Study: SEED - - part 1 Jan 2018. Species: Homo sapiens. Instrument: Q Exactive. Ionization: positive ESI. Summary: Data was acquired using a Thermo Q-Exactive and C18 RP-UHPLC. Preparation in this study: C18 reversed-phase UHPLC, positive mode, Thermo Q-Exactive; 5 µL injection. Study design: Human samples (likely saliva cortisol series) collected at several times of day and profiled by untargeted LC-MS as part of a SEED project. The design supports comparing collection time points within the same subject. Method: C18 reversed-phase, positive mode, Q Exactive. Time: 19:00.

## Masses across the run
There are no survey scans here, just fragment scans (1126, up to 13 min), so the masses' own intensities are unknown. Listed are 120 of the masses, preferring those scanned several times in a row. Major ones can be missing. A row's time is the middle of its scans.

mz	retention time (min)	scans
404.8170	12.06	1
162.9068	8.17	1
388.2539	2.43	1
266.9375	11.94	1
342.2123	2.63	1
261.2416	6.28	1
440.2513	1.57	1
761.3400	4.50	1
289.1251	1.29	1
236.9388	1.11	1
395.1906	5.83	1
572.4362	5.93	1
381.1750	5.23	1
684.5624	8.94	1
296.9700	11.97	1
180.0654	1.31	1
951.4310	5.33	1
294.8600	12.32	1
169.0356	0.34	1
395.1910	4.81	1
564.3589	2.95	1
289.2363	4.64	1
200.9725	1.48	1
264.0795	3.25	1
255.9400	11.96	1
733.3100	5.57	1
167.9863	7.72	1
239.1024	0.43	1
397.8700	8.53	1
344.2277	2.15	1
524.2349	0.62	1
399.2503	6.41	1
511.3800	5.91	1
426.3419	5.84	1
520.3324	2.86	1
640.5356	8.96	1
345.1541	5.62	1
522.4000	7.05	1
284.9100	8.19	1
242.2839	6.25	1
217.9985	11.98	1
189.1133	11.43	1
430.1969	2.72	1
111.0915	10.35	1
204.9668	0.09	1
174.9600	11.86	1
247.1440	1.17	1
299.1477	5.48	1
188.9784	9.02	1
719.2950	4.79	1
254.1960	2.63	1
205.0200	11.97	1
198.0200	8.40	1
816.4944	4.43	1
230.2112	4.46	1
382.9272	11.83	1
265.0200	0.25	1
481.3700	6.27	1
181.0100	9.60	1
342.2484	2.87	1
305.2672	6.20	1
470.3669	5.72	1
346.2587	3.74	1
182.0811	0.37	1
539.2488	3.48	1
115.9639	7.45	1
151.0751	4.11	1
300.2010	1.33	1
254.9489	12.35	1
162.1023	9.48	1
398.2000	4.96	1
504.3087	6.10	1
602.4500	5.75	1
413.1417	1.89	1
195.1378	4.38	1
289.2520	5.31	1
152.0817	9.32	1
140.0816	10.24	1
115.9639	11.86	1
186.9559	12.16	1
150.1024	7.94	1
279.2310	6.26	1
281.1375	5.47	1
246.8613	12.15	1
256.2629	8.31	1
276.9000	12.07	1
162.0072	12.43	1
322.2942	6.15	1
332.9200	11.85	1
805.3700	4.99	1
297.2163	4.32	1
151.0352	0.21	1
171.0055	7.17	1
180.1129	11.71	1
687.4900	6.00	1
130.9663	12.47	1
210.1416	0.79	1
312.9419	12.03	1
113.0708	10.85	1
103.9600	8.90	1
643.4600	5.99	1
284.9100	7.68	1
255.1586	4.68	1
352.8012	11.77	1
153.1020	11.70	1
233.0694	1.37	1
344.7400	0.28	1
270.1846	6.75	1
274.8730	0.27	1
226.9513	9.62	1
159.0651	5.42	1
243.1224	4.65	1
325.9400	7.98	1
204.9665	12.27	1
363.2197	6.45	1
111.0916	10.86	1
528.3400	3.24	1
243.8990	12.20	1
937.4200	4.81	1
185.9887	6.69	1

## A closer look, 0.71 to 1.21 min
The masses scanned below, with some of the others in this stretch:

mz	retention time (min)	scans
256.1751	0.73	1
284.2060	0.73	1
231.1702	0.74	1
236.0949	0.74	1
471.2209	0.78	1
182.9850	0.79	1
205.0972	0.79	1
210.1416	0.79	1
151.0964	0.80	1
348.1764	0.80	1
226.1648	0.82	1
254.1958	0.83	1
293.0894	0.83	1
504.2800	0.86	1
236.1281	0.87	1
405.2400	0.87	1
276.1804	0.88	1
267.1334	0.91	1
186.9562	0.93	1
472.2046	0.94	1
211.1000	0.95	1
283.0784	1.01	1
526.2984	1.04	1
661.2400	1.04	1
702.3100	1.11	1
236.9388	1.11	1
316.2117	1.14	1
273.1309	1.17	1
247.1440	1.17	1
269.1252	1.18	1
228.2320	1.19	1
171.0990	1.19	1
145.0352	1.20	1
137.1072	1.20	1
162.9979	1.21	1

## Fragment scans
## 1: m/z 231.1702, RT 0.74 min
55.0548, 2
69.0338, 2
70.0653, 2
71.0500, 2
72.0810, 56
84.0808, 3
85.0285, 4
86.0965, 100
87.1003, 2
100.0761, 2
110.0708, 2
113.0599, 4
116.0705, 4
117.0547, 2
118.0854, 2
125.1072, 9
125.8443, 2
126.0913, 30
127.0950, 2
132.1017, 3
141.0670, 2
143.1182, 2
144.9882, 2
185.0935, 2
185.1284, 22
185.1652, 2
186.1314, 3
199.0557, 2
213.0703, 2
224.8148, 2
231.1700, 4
Tentatively ValylIsoleucine, CCC(C)C(NC(=O)C(N)C(C)C)C(=O)O or a related isomer (C11H22N2O3, [M+H]+).
Annotated peaks:
- 231.1700 precursor
- 185.1284 C9H17N2O2+ loss of C2H6O
- 126.0913 C7H12NO+
- 125.1072 C7H13N2+
- 86.0965 C5H12N+
- 72.0810 C4H10N+

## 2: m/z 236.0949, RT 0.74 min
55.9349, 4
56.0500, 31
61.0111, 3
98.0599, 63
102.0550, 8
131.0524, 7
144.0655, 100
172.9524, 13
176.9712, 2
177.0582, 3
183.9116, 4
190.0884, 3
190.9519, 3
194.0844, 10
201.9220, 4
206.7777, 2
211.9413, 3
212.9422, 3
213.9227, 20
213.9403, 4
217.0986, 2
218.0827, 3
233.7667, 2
Likely formula C9H17NO4S ([M+H]+, ion C9H18NO4S+).
Chance of each structure for C9H17NO4S [M+H]+:
- 2-acetamido-4-(3-hydroxypropylsulfanyl)butanoic acid, CC(=O)NC(CCSCCCO)C(=O)O: 49%
- something else: 51%
Annotated peaks:
- 194.0844 C7H16NO3S+ loss of C2H2O
- 144.0655 C6H10NO3+ loss of C3H8OS
- 131.0524 C6H11OS+
- 102.0550 C4H8NO2+
- 98.0599 C5H8NO+
- 56.0500 C3H6N+

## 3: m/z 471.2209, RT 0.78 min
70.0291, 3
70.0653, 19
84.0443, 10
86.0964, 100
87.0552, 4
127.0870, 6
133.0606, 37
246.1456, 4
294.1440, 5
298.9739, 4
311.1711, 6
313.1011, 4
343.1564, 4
Likely formula C19H30N6O8 ([M+H]+, ion C19H31N6O8+).
Chance of each structure for C19H30N6O8 [M+H]+:
- CC(C)CC(NC(=O)C(CC(N)=O)NC(=O)C1CCC(=O)N1)C(=O)NC(CC(N)=O)C(=O)O (in silico): 20%
- something else: 80%
Annotated peaks:
- 294.1440 C14H20N3O4+
- 246.1456 C10H20N3O4+
- 133.0606 C4H9N2O3+
- 127.0870 C6H11N2O+
- 87.0552 C3H7N2O+
- 86.0964 C5H12N+
- 84.0443 C4H6NO+
- 70.0653 C4H8N+

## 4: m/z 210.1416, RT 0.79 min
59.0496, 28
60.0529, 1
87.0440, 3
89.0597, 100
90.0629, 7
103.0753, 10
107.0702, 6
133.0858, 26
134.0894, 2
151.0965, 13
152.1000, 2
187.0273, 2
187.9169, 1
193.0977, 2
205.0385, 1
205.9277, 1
Likely formula C9H20O5 ([M+H]+, ion C9H21O5+). Class: Organooxygen compounds. What was isolated is the M+1 isotope of that ion.

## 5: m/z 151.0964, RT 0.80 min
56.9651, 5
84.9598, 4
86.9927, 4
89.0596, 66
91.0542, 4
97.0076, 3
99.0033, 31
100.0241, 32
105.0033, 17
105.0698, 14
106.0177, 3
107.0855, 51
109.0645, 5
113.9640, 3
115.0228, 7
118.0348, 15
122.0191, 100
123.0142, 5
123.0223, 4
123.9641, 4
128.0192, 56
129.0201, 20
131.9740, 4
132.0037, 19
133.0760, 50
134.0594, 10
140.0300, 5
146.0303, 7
The ion is C6H15O4+. May be an in-source fragment. Much of the strong signal is not assigned to this ion.

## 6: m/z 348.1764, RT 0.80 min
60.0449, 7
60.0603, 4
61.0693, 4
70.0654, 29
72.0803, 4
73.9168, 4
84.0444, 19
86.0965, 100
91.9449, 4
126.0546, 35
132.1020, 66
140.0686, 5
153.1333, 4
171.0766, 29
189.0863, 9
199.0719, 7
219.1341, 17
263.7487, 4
Likely formula C14H25N3O7 ([M+H]+, ion C14H26N3O7+).
Chance of each structure for C14H25N3O7 [M+H]+:
- Glu-Ser-Leu, CC(C)CC(NC(=O)C(CO)NC(=O)C(N)CCC(=O)O)C(=O)O: 10%
- Glu-Ser-Ile, CCC(C)C(NC(=O)C(CO)NC(=O)C(N)CCC(=O)O)C(=O)O: 4%
- something else: 86%
Annotated peaks:
- 219.1341 C9H19N2O4+
- 199.0719 C8H11N2O4+
- 189.0863 C7H13N2O4+
- 171.0766 C7H11N2O3+
- 132.1020 C6H14NO2+
- 126.0546 C6H8NO2+
- 86.0965 C5H12N+
- 84.0444 C4H6NO+
- 72.0803 C4H10N+
- 70.0654 C4H8N+
- 60.0449 C2H6NO+

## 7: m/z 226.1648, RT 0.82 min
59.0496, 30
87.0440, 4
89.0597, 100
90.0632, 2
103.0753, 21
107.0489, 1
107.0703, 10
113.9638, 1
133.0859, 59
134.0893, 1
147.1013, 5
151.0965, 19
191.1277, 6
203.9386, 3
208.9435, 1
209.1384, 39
Likely formula C9H20O5 ([M+NH4]+, ion C9H24NO5+).
Chance of each structure for C9H20O5 [M+NH4]+:
- COCCOCCOCCOCCO: 45%
- 3-[2-[2-(2-hydroxyethoxy)ethoxy]ethoxy]propan-1-ol, OCCCOCCOCCOCCO (in silico): 5%
- 1-[2-[2-(2-hydroxyethoxy)ethoxy]ethoxy]propan-2-ol, CC(O)COCCOCCOCCO (in silico): 3%
- something else: 47%
Annotated peaks:
- 209.1384 C9H21O5+ loss of NH3
- 191.1277 C9H19O4+ loss of H2O + NH3
- 151.0965 C6H15O4+ loss of C3H9NO
- 147.1013 C7H15O3+
- 133.0859 C6H13O3+
- 107.0703 C4H11O3+
- 103.0753 C5H11O2+
- 89.0597 C4H9O2+
- 59.0496 C3H7O+

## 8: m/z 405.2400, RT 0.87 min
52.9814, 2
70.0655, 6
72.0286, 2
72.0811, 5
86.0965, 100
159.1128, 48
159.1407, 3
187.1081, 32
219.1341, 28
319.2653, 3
Small ions: 159.1128 C7H15N2O2+, 86.0965 C5H12N+, 70.0655 C4H8N+. Ranked ion formulas (unconfirmed): C22H33N2O5+, score 0.13. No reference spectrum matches.

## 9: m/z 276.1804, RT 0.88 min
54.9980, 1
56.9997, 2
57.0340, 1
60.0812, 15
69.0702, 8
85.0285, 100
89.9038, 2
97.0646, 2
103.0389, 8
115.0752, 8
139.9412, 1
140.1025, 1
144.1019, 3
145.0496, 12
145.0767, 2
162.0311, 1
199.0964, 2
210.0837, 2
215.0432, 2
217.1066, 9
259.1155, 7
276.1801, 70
Fragments are those of a acylcarnitine. Mass fits CAR 6:0;O, C13H25NO5, as [M+H]+.
Annotated peaks:
- 276.1801 precursor
- 217.1066 C10H17O5+ loss of C3H9N
- 145.0496 C6H9O4+
- 115.0752 C6H11O2+
- 103.0389 C4H7O3+
- 85.0285 C4H5O2+
- 69.0702 C5H9+
- 60.0812 C3H10N+

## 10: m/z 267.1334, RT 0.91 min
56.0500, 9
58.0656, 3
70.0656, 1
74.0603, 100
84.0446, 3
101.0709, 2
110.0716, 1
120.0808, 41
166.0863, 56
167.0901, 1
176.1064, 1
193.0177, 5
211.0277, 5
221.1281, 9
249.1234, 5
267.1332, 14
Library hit: H-Thr-Phe-OH; C13H18N2O4; [M+H]+; CC(O)C(N)C(=O)NC(Cc1ccccc1)C(=O)O.
Annotated peaks:
- 267.1332 precursor
- 249.1234 C13H17N2O3+ loss of H2O
- 221.1281 C12H17N2O2+ loss of CH2O2
- 176.1064 C11H14NO+ loss of C2H5NO3
- 166.0863 C9H12NO2+ from *NC(Cc1ccccc1)C(=O)O
- 120.0808 C8H10N+ phenylalanine immonium
- 101.0709 C4H9N2O+
- 84.0446 C4H6NO+
- 74.0603 C3H8NO+
- 70.0656 C4H8N+
- 58.0656 C3H8N+
- 56.0500 C3H6N+

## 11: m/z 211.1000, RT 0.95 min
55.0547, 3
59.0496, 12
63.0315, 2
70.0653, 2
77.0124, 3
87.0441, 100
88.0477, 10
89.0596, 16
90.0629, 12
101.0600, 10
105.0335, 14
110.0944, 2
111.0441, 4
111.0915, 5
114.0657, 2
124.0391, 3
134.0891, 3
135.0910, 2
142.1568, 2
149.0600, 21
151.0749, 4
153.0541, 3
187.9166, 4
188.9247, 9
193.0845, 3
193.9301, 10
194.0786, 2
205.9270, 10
Small ions: 89.0596 C4H9O2+, 59.0496 C3H7O+. Formula: undetermined. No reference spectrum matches.

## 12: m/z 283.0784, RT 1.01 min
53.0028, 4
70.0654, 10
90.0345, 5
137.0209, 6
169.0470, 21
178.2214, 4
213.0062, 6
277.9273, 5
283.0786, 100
Precursor loses C6H10O4 to 137.0209. Small ions: 70.0654 C4H8N+. Formula: undetermined. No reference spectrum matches.

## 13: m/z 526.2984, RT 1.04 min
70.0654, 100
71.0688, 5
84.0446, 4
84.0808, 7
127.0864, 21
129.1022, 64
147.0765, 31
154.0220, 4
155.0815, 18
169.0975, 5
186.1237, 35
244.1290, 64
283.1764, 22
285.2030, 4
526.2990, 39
The ion is C23H40N7O7+.
Annotated peaks:
- 526.2990 precursor
- 285.2030 C12H25N6O2+
- 244.1290 C10H18N3O4+
- 186.1237 C8H16N3O2+
- 169.0975 C8H13N2O2+
- 155.0815 C7H11N2O2+
- 147.0765 C5H11N2O3+
- 129.1022 C6H13N2O+
- 127.0864 C6H11N2O+
- 84.0808 C5H10N+
- 84.0446 C4H6NO+
- 70.0654 C4H8N+

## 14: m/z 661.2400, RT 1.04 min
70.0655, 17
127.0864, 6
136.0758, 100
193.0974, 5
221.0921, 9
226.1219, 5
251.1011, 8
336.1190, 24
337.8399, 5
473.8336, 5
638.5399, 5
Small ions: 136.0758 C8H10NO+, 70.0655 C4H8N+. Ranked ion formulas (unconfirmed): C23H41N4O18+, score 0.15. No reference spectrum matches.

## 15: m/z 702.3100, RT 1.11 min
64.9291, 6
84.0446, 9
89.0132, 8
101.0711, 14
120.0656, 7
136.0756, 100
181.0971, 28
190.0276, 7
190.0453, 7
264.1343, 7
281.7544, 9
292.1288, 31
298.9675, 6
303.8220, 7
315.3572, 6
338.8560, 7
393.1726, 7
Likely formula C32H43N7O11 ([M+H]+, ion C32H44N7O11+).
Chance of each structure for C32H43N7O11 [M+H]+:
- CC(O)C(NC(=O)C(Cc1ccc(O)cc1)NC(=O)C(CCC(N)=O)NC(=O)C(CCC(N)=O)NC(=O)C(N)Cc1ccc(O)cc1)C(=O)O (in silico): 22%
- something else: 78%
Annotated peaks:
- 393.1726 C13H25N6O8+
- 292.1288 C14H18N3O4+
- 264.1343 C13H18N3O3+
- 190.0453 C5H8N3O5+
- 181.0971 C9H13N2O2+
- 136.0756 C8H10NO+
- 120.0656 C4H10NO3+
- 101.0711 C4H9N2O+
- 84.0446 C4H6NO+

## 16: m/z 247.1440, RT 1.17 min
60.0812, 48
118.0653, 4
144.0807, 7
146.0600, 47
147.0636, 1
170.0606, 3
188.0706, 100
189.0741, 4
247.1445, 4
C14H18N2O2, seen as [M+H]+. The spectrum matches Hypaphorine, C[N+](C)(C)C(Cc1c[nH]c2ccccc12)C(=O)[O-] (MSI level 2).
Annotated peaks:
- 247.1445 precursor
- 188.0706 C11H10NO2+ loss of C3H9N
- 170.0606 C11H8NO+
- 146.0600 C9H8NO+
- 144.0807 C10H10N+
- 118.0653 C8H8N+ from *c1c[nH]c2ccccc12
- 60.0812 C3H10N+ protonated trimethylamine

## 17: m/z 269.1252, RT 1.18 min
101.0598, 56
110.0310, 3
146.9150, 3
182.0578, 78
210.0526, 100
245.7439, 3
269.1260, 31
Elutes with scan 16, and together they fit one molecule, C14H18N2O2, as [M+H]+ there and [M+Na]+ here. That would make the ion C14H18N2NaO2+.
Annotated peaks:
- 269.1260 precursor
- 210.0526 C11H9NNaO2+ loss of C3H9N
- 182.0578 C10H9NNaO+ loss of C4H9NO
- 101.0598 C5H9O2+

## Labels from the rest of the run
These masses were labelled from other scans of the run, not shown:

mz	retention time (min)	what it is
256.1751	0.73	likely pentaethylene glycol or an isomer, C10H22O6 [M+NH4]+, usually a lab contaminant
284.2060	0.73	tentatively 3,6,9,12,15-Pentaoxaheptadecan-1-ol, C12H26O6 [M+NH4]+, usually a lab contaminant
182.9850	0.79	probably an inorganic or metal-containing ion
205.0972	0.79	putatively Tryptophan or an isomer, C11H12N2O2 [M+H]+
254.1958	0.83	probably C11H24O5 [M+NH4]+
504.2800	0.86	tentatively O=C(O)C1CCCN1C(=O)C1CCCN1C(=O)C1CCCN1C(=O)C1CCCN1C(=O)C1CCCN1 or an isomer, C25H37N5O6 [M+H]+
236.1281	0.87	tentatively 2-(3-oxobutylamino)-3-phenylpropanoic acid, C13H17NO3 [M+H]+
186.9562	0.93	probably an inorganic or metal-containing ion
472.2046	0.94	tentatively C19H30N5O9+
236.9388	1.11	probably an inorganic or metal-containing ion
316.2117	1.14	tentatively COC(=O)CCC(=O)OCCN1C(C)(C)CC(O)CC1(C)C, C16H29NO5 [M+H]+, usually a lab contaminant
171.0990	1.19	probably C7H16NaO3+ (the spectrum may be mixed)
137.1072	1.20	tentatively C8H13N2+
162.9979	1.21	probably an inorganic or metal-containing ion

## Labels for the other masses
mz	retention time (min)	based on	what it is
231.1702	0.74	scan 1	tentatively ValylIsoleucine or an isomer, C11H22N2O3 [M+H]+
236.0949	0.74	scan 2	probably C9H17NO4S [M+H]+
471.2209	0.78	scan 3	probably C19H30N6O8 [M+H]+
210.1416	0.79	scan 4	perhaps an isotope peak of C9H21O5+
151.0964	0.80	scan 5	probably C6H15O4+ (the spectrum may be mixed)
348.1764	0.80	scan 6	probably C14H25N3O7 [M+H]+
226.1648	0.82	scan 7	probably C9H20O5 [M+NH4]+
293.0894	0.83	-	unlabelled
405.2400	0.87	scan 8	unlabelled
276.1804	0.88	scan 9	CAR 6:0;O, C13H25NO5 [M+H]+
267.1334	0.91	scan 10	putatively H-Thr-Phe-OH, C13H18N2O4 [M+H]+
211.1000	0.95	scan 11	unlabelled
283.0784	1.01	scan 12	unlabelled
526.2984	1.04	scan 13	C23H40N7O7+
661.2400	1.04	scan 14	unlabelled
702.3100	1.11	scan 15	probably C32H43N7O11 [M+H]+
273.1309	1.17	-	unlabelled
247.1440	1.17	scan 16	putatively Hypaphorine, C14H18N2O2 [M+H]+
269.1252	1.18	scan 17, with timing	probably [M+Na]+ of the molecule that gives 247.1440 (putatively Hypaphorine)
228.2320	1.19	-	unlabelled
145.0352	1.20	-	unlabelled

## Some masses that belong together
- At 1.17 min, 2 masses probably come from one molecule, putatively Hypaphorine (C14H18N2O2): 247.1440 [M+H]+ and 269.1252 [M+Na]+.